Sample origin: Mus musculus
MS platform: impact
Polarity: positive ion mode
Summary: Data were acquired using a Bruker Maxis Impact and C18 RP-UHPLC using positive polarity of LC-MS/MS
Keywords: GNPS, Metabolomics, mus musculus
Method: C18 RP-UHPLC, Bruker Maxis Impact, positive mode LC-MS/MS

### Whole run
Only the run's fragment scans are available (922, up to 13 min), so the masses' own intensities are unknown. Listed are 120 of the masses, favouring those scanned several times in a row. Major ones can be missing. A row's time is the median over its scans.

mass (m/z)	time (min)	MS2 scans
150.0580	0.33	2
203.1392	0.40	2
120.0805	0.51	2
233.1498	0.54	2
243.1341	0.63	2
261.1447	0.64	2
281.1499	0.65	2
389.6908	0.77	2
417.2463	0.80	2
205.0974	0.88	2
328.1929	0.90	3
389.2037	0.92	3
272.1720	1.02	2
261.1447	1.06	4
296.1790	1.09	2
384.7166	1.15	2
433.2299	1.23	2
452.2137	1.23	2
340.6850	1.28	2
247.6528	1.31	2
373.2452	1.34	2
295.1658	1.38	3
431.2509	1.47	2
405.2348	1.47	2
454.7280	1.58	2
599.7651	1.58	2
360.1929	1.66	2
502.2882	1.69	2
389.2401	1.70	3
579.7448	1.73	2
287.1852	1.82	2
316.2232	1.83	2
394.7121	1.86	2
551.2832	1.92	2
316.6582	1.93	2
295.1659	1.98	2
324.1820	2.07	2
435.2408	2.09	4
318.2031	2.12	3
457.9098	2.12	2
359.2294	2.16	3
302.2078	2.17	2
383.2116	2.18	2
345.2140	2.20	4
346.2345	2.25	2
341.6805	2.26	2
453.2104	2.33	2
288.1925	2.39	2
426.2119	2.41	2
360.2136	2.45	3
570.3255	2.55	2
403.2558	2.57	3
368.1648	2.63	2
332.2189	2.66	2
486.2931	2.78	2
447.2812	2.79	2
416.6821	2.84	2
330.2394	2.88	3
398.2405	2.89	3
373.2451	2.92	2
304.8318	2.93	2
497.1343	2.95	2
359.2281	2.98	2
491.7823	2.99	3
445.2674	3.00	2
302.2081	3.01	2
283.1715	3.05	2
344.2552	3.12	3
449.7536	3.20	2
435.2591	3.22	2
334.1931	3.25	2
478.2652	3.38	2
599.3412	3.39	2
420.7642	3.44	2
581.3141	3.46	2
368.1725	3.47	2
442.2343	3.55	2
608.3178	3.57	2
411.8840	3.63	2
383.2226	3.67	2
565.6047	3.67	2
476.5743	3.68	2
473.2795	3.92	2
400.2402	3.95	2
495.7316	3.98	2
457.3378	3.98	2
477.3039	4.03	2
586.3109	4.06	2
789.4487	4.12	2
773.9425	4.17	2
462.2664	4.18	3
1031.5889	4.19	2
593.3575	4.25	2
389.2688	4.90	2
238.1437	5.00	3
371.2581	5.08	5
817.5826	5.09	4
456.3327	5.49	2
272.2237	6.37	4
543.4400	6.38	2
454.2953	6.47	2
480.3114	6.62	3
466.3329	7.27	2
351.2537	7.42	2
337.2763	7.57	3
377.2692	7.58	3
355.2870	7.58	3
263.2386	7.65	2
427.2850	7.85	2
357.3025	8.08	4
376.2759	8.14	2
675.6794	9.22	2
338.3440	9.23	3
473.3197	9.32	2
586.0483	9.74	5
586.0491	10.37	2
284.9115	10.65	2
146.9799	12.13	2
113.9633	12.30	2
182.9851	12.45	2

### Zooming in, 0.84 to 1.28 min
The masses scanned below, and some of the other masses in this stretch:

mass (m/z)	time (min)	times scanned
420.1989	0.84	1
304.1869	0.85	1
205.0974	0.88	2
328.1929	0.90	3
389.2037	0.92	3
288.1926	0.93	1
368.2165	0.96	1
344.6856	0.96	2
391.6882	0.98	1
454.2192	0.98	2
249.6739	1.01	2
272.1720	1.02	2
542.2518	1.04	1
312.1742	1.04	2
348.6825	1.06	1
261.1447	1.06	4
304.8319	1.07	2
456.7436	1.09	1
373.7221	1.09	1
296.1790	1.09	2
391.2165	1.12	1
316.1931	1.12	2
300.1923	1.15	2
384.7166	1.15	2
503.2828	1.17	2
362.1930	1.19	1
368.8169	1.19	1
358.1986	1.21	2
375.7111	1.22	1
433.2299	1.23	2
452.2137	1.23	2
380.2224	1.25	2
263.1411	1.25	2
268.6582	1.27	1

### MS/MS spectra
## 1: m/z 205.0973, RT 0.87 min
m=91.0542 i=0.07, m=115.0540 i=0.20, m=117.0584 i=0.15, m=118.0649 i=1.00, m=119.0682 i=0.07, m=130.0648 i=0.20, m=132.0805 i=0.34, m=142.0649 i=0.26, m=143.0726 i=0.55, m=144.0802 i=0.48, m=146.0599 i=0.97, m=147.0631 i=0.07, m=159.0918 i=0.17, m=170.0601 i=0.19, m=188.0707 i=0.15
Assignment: [M+H]+ of Tryptophan (C11H12N2O2); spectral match. NC(Cc1c[nH]c2ccccc12)C(=O)O. Compound class: Organoheterocyclic compounds / Indoles and derivatives.
Annotated peaks: 91.0542 C7H7+ | 115.0540 C9H7+ loss of C2H6N2O2 | 118.0649 C8H8N+ loss of C3H5NO2 | 130.0648 C9H8N+ indolylmethyl (quinolinium) | 132.0805 C9H10N+ loss of C2H3NO2 | 142.0649 C10H8N+ loss of CH5NO2 | 144.0802 C10H10N+ loss of CH3NO2 | 146.0599 C9H8NO+ loss of C2H5NO | 159.0918 C10H11N2+ tryptophan immonium | 170.0601 C11H8NO+ loss of H2O + NH3 | 188.0707 C11H10NO2+ loss of NH3

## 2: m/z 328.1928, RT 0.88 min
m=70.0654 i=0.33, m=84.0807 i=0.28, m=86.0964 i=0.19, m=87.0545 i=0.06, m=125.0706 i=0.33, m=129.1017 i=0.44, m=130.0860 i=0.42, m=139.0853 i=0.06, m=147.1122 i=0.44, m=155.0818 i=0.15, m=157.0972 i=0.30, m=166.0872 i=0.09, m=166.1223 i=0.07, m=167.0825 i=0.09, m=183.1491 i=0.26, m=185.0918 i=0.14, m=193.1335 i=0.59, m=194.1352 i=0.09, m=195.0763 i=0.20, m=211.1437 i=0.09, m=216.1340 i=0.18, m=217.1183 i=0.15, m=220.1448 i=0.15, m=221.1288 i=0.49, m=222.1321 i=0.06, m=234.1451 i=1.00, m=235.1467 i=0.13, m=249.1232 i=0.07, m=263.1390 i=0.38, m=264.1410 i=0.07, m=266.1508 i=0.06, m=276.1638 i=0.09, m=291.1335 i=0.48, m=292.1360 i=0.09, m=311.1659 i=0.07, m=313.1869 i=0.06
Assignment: Low-mass fragments fit 87.0545 C3H7N2O+, 86.0964 C5H12N+, 84.0807 C5H10N+, 70.0654 C4H8N+.

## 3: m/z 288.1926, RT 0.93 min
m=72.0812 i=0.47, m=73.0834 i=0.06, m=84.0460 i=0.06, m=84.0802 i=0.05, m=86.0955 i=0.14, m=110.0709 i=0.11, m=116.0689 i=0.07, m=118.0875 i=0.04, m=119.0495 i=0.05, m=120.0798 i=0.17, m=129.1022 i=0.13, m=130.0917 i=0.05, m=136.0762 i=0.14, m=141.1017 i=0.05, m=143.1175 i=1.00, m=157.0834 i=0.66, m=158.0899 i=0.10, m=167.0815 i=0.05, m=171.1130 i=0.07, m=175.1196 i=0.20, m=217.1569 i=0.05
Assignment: Tentatively Ala-Val-Val, CC(N)C(=O)NC(C(=O)NC(C(=O)O)C(C)C)C(C)C or a related isomer (C13H25N3O4, [M+H]+). This scan alone may not settle the call.
Annotated peaks: 72.0812 C4H10N+ | 84.0460 C4H6NO+ | 84.0802 C5H10N+ | 86.0955 C5H12N+ | 110.0709 C5H8N3+ | 116.0689 C5H10NO2+ | 118.0875 C5H12NO2+ | 119.0495 C8H7O+ | 141.1017 C7H13N2O+ | 143.1175 C7H15N2O+ | 171.1130 C8H15N2O2+

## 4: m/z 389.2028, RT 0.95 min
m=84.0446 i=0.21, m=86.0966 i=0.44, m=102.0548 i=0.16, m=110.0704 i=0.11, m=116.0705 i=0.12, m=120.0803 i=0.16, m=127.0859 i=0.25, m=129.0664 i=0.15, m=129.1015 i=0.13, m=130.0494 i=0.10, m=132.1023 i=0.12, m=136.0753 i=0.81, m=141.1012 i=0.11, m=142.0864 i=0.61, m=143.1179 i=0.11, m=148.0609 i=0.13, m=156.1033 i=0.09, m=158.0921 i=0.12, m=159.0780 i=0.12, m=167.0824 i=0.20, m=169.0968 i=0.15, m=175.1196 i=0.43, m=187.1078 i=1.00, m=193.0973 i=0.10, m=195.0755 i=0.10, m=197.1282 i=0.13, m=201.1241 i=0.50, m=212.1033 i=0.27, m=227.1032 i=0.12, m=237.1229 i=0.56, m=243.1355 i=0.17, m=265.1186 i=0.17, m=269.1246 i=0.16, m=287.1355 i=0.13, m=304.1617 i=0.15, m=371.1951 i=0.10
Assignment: C16H29N4O7+; most likely C16H28N4O7 as [M+H]+. No structure assigned. This scan alone may not settle the call.
Possible structures for C16H28N4O7 [M+H]+ (probability): CC(C)CC(NC(=O)C(N)CC(=O)O)C(=O)NC(C)C(=O)NC(C)C(=O)O (in silico) (0.09) | CCC(C)C(NC(=O)C(N)CC(=O)O)C(=O)NC(C)C(=O)NC(C)C(=O)O (in silico) (0.04) | something else (0.87)
Annotated peaks: 84.0446 C4H6NO+ | 86.0966 C5H12N+ | 102.0548 C4H8NO2+ | 110.0704 C5H8N3+ | 116.0705 C5H10NO2+ | 127.0859 C6H11N2O+ | 129.0664 C5H9N2O2+ | 130.0494 C5H8NO3+ | 132.1023 C6H14NO2+ | 141.1012 C7H13N2O+ | 142.0864 C7H12NO2+ | 143.1179 C7H15N2O+ | 148.0609 C5H10NO4+ | 156.1033 C8H14NO2+ | 158.0921 C6H12N3O2+ | 159.0780 C6H11N2O3+ | 167.0824 C8H11N2O2+ | 169.0968 C8H13N2O2+ | 187.1078 C8H15N2O3+ | 193.0973 C10H13N2O2+ | 195.0755 C9H11N2O3+ | 197.1282 C10H17N2O2+ | 201.1241 C9H17N2O3+ | 212.1033 C9H14N3O3+ | 227.1032 C10H15N2O4+ | 237.1229 C12H17N2O3+ | 243.1355 C11H19N2O4+ | 265.1186 C13H17N2O4+ | 269.1246 C11H17N4O4+ | 287.1355 C11H19N4O5+ | 371.1951 C16H27N4O6+ loss of H2O

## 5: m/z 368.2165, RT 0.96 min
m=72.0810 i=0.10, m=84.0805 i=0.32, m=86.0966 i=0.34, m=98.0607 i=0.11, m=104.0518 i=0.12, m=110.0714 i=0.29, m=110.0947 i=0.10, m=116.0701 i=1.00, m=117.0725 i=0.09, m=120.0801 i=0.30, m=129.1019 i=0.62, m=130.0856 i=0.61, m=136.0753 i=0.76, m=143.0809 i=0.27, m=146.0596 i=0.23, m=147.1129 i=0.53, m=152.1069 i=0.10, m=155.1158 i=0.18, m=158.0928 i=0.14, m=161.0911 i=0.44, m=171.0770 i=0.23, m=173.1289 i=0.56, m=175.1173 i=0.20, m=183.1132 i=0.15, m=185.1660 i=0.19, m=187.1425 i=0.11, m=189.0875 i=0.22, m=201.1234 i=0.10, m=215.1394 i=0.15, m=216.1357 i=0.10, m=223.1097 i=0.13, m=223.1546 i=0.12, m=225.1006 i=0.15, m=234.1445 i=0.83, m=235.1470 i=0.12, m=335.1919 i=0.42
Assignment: Low-mass fragments fit 116.0701 C5H10NO2+, 86.0966 C5H12N+, 84.0805 C5H10N+, 72.0810 C4H10N+.

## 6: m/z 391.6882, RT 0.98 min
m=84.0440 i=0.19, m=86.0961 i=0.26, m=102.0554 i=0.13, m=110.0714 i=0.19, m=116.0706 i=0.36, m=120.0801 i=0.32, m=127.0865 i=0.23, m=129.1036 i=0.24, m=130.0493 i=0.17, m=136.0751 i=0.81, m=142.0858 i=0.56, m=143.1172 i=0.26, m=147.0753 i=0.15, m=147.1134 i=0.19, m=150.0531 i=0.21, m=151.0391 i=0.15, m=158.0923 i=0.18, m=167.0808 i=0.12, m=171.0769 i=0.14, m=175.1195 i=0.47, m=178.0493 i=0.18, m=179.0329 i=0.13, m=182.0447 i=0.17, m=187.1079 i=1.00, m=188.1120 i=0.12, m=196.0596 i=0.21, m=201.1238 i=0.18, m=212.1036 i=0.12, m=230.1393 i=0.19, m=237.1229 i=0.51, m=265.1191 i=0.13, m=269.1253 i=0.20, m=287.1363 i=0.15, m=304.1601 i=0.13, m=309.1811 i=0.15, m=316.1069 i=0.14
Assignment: Low-mass fragments fit 116.0706 C5H10NO2+, 102.0554 C4H8NO2+, 86.0961 C5H12N+.

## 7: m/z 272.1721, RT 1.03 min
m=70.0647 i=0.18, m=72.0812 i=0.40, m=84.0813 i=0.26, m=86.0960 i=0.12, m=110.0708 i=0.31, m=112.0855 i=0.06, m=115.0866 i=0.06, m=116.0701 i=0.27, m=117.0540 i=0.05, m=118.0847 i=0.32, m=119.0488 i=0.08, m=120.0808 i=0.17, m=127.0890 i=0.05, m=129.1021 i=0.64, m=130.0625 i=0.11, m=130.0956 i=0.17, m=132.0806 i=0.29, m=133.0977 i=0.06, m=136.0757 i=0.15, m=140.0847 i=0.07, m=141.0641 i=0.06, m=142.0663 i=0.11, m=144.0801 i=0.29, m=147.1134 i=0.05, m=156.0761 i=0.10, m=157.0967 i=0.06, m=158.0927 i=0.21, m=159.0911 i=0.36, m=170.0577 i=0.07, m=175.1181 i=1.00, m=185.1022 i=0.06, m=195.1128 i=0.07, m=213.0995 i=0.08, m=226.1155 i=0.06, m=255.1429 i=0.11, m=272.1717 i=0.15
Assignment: C11H22N5O3+; most likely C11H21N5O3 as [M+H]+. No structure assigned.
Possible structures for C11H21N5O3 [M+H]+ (probability): Prolylarginine, N=C(N)NCCCC(NC(=O)C1CCCN1)C(=O)O (0.20) | something else (0.80)
Annotated peaks: 70.0647 C4H8N+ | 72.0812 C4H10N+ | 84.0813 C5H10N+ | 86.0960 C5H12N+ | 110.0708 C5H8N3+ | 112.0855 C5H10N3+ | 115.0866 C5H11N2O+ | 116.0701 C5H10NO2+ | 117.0540 C5H9O3+ | 119.0488 C8H7O+ | 132.0806 C9H10N+ | 133.0977 C5H13N2O2+ | 156.0761 C6H10N3O2+ | 157.0967 C7H13N2O2+ | 158.0927 C6H12N3O2+ | 159.0911 C10H11N2+ | 170.0577 C6H8N3O3+ | 185.1022 C7H13N4O2+ loss of C4H9NO | 195.1128 C10H15N2O2+ loss of CH7N3O | 213.0995 C8H13N4O3+ loss of C3H9N | 255.1429 C11H19N4O3+ loss of NH3 | 272.1717 C11H22N5O3+ precursor

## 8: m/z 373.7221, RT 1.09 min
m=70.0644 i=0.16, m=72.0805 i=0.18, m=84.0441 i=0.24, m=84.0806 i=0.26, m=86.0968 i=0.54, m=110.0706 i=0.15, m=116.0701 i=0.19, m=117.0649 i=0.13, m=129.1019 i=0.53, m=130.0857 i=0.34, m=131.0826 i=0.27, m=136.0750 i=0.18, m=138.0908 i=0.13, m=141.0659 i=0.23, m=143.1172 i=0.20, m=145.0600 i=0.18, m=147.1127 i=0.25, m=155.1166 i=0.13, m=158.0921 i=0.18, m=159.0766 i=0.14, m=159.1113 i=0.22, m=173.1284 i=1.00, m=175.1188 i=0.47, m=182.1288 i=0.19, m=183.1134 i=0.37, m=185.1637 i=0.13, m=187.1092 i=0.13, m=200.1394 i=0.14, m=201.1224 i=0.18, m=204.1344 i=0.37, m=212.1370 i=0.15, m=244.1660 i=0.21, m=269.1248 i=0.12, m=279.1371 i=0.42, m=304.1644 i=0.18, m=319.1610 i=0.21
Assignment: Low-mass fragments fit 116.0701 C5H10NO2+, 86.0968 C5H12N+, 84.0806 C5H10N+, 72.0805 C4H10N+, 70.0644 C4H8N+.

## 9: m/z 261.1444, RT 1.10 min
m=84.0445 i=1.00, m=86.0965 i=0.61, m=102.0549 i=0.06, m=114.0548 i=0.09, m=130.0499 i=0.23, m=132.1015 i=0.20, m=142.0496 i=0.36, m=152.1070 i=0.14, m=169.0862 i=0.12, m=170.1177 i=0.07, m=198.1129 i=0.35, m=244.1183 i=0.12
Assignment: gamma-Glutamylleucine, CC(C)CC(NC(=O)CCC(N)C(=O)O)C(=O)O or a close isomer (C11H20N2O5, [M+H]+). Likely class: Carboxylic acids and derivatives.
Possible structures for C11H20N2O5 [M+H]+ (probability): gamma-Glutamylleucine, CC(C)CC(NC(=O)CCC(N)C(=O)O)C(=O)O (0.48) | gamma-Glu-Ile, CCC(C)C(NC(=O)CCC(N)C(=O)O)C(=O)O (0.05) | CC(C)CC(NC(CCC(N)=O)C(=O)O)C(=O)O (0.04) | Glu-Leu, CC(C)CC(NC(=O)C(N)CCC(=O)O)C(=O)O (0.03) | something else (0.40)
Annotated peaks: 84.0445 C4H6NO+ | 86.0965 C5H12N+ | 102.0549 C4H8NO2+ | 114.0548 C5H8NO2+ | 130.0499 C5H8NO3+ | 132.1015 C6H14NO2+ | 142.0496 C6H8NO3+ | 152.1070 C9H14NO+ | 169.0862 C9H13O3+ loss of C2H8N2O2 | 170.1177 C9H16NO2+ loss of C2H5NO3 | 198.1129 C10H16NO3+ loss of CH5NO2 | 244.1183 C11H18NO5+ loss of NH3

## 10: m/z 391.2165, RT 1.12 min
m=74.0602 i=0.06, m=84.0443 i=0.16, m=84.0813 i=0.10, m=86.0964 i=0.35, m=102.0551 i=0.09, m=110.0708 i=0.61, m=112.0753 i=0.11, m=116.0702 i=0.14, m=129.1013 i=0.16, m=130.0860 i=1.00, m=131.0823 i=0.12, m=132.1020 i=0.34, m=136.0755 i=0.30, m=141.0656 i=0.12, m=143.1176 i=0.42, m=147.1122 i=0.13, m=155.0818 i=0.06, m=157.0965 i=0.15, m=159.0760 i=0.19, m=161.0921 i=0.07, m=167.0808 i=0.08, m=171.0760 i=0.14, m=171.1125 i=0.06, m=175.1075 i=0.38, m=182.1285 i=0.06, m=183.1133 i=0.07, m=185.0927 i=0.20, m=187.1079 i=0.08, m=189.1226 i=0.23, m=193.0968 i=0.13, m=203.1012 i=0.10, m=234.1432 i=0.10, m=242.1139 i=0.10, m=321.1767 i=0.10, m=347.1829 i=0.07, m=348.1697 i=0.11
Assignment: C16H31N4O7+; most likely C16H30N4O7 as [M+H]+. No structure assigned. Likely class: Polypeptides.
Possible structures for C16H30N4O7 [M+H]+ (probability): CCC(C)C(NC(=O)CNC(=O)C(NC(=O)C(N)C(C)O)C(C)O)C(=O)O (in silico) (0.05) | CC(C)CC(NC(=O)CNC(=O)C(NC(=O)C(N)C(C)O)C(C)O)C(=O)O (in silico) (0.05) | something else (0.90)
Annotated peaks: 74.0602 C3H8NO+ | 84.0443 C4H6NO+ | 84.0813 C5H10N+ | 86.0964 C5H12N+ | 102.0551 C4H8NO2+ | 110.0708 C5H8N3+ | 116.0702 C5H10NO2+ | 131.0823 C5H11N2O2+ | 132.1020 C6H14NO2+ | 141.0656 C6H9N2O2+ | 143.1176 C7H15N2O+ | 155.0818 C7H11N2O2+ | 157.0965 C7H13N2O2+ | 159.0760 C6H11N2O3+ | 161.0921 C6H13N2O3+ | 167.0808 C8H11N2O2+ | 171.0760 C7H11N2O3+ | 171.1125 C8H15N2O2+ | 182.1285 C9H16N3O+ | 183.1133 C9H15N2O2+ | 185.0927 C8H13N2O3+ | 187.1079 C8H15N2O3+ | 189.1226 C8H17N2O3+ | 193.0968 C10H13N2O2+ | 203.1012 C8H15N2O4+ | 234.1432 C9H20N3O4+ | 242.1139 C10H16N3O4+ | 321.1767 C12H25N4O6+ loss of C4H6O | 347.1829 C15H27N2O7+ loss of CH4N2

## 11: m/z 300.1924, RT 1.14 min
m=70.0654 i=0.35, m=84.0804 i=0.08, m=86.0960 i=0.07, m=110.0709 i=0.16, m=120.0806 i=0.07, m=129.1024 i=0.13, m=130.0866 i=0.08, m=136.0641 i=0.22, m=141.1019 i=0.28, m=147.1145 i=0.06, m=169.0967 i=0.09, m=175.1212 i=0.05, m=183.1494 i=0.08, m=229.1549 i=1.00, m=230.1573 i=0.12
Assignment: C14H26N3O4+; most likely C14H25N3O4 as [M+H]+. No structure assigned.
Possible structures for C14H25N3O4 [M+H]+ (probability): Ala-Pro-Ile, CCC(C)C(NC(=O)C1CCCN1C(=O)C(C)N)C(=O)O (0.48) | Ala-Pro-Leu, CC(C)CC(NC(=O)C1CCCN1C(=O)C(C)N)C(=O)O (0.12) | something else (0.40)
Annotated peaks: 70.0654 C4H8N+ | 84.0804 C5H10N+ | 86.0960 C5H12N+ | 110.0709 C5H8N3+ | 141.1019 C7H13N2O+ | 169.0967 C8H13N2O2+ | 183.1494 C10H19N2O+ | 229.1549 C11H21N2O3+ loss of C3H5NO

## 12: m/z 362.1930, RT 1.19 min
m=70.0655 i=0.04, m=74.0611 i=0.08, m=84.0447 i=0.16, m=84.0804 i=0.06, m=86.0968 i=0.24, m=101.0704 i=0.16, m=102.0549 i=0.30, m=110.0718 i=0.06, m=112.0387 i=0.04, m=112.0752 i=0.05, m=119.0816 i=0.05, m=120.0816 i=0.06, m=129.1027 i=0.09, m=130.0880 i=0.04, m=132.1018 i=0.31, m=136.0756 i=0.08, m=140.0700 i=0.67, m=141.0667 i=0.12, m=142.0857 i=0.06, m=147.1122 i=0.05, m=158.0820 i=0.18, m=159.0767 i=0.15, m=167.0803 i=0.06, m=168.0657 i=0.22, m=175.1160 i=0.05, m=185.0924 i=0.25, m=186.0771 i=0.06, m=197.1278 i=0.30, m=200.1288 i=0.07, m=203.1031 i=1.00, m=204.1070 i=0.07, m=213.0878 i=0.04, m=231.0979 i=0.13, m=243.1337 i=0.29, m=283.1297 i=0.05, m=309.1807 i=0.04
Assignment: C15H28N3O7+; most likely C15H27N3O7 as [M+H]+. No structure assigned.
Possible structures for C15H27N3O7 [M+H]+ (probability): Thr-Glu-Leu, CC(C)CC(NC(=O)C(CCC(=O)O)NC(=O)C(N)C(C)O)C(=O)O (0.16) | Thr-Glu-Ile, CCC(C)C(NC(=O)C(CCC(=O)O)NC(=O)C(N)C(C)O)C(=O)O (0.14) | something else (0.70)
Annotated peaks: 70.0655 C4H8N+ | 74.0611 C3H8NO+ | 84.0447 C4H6NO+ | 84.0804 C5H10N+ | 86.0968 C5H12N+ | 101.0704 C4H9N2O+ | 102.0549 C4H8NO2+ | 110.0718 C5H8N3+ | 112.0387 C5H6NO2+ | 112.0752 C6H10NO+ | 119.0816 C4H11N2O2+ | 132.1018 C6H14NO2+ | 140.0700 C7H10NO2+ | 141.0667 C6H9N2O2+ | 142.0857 C7H12NO2+ | 158.0820 C7H12NO3+ | 159.0767 C6H11N2O3+ | 167.0803 C8H11N2O2+ | 168.0657 C8H10NO3+ | 185.0924 C8H13N2O3+ | 186.0771 C8H12NO4+ | 197.1278 C10H17N2O2+ | 200.1288 C10H18NO3+ | 203.1031 C8H15N2O4+ | 213.0878 C9H13N2O4+ | 231.0979 C9H15N2O5+ | 243.1337 C11H19N2O4+ | 283.1297 C13H19N2O5+

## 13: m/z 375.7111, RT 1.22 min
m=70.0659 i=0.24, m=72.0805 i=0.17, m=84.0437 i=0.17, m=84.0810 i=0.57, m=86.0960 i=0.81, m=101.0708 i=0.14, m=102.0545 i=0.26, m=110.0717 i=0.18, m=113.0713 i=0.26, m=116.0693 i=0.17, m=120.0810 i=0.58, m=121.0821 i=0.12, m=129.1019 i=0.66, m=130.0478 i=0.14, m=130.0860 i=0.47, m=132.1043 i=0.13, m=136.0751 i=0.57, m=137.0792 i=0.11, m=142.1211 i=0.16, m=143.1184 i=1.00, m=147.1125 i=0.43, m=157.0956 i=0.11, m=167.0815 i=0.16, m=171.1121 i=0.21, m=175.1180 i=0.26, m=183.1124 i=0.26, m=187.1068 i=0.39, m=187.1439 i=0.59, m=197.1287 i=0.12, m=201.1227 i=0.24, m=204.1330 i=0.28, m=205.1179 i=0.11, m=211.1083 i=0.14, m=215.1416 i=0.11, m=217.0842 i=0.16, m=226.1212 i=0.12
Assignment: Low-mass fragments fit 116.0693 C5H10NO2+, 113.0713 C5H9N2O+, 102.0545 C4H8NO2+, 101.0708 C4H9N2O+, 86.0960 C5H12N+, 84.0810 C5H10N+, 72.0805 C4H10N+, 70.0659 C4H8N+.

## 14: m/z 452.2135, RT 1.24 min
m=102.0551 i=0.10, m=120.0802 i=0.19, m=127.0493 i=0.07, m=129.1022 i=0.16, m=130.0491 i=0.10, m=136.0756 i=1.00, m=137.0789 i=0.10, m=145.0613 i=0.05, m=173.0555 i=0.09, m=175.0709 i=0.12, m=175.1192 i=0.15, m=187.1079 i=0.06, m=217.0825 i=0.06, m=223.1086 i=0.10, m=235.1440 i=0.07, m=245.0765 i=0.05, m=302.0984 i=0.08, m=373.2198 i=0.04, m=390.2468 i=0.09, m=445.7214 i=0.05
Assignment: Best ion formula, uncertain: C17H34N5O7S+. Another ion of the same compound would help confirm this.
Annotated peaks: 102.0551 C4H8NO2+ | 127.0493 C5H7N2O2+ | 130.0491 C5H8NO3+ | 145.0613 C5H9N2O3+ | 173.0555 C6H9N2O4+ | 175.0709 C6H11N2O4+ | 187.1079 C8H15N2O3+ | 217.0825 C8H13N2O5+ | 235.1440 C13H19N2O2+

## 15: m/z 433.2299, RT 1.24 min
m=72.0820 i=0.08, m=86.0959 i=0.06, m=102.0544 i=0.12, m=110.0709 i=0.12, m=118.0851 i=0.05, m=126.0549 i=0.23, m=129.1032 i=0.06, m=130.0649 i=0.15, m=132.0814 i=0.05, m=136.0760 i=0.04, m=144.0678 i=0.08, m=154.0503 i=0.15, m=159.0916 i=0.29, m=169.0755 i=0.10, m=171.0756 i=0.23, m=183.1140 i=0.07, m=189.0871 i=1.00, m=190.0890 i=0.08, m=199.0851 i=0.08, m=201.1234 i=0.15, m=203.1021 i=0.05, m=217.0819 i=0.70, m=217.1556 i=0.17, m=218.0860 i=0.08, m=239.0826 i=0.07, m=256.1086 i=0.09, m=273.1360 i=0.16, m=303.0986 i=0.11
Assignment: C18H33N4O8+; most likely C18H32N4O8 as [M+H]+. No structure assigned.
Possible structures for C18H32N4O8 [M+H]+ (probability): CC(C)C(NC(=O)C(NC(=O)C(CCC(=O)O)NC(=O)C(N)CO)C(C)C)C(=O)O (in silico) (0.18) | something else (0.82)
Annotated peaks: 72.0820 C4H10N+ | 86.0959 C5H12N+ | 102.0544 C4H8NO2+ | 110.0709 C5H8N3+ | 118.0851 C5H12NO2+ | 126.0549 C6H8NO2+ | 130.0649 C9H8N+ | 132.0814 C9H10N+ | 154.0503 C7H8NO3+ | 159.0916 C10H11N2+ | 169.0755 C11H9N2+ | 171.0756 C7H11N2O3+ | 183.1140 C9H15N2O2+ | 189.0871 C7H13N2O4+ | 199.0851 C12H11N2O+ | 201.1234 C9H17N2O3+ | 203.1021 C8H15N2O4+ | 217.0819 C8H13N2O5+ | 217.1556 C10H21N2O3+

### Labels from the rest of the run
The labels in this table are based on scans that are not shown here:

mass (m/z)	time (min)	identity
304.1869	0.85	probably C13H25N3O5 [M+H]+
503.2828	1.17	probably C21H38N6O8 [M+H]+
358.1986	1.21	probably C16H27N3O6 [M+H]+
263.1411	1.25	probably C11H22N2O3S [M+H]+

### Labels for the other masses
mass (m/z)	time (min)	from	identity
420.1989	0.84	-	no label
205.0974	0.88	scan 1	putatively Tryptophan, C11H12N2O2 [M+H]+
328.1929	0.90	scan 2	no label
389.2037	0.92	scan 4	probably C16H28N4O7 [M+H]+
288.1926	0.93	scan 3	tentatively Ala-Val-Val or an isomer, C13H25N3O4 [M+H]+
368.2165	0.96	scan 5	no label
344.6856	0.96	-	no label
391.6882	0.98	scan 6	no label
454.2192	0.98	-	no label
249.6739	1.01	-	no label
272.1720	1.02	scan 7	probably C11H21N5O3 [M+H]+
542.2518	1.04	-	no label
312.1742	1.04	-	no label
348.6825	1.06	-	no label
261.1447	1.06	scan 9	gamma-Glutamylleucine or an isomer, C11H20N2O5 [M+H]+
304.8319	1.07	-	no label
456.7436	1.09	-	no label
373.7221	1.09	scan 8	no label
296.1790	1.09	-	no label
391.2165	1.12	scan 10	probably C16H30N4O7 [M+H]+
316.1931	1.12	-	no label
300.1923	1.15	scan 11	probably C14H25N3O4 [M+H]+
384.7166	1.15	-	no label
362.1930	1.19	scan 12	probably C15H27N3O7 [M+H]+
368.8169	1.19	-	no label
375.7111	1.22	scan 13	no label
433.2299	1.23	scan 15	probably C18H32N4O8 [M+H]+
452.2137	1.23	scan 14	tentatively C17H34N5O7S+
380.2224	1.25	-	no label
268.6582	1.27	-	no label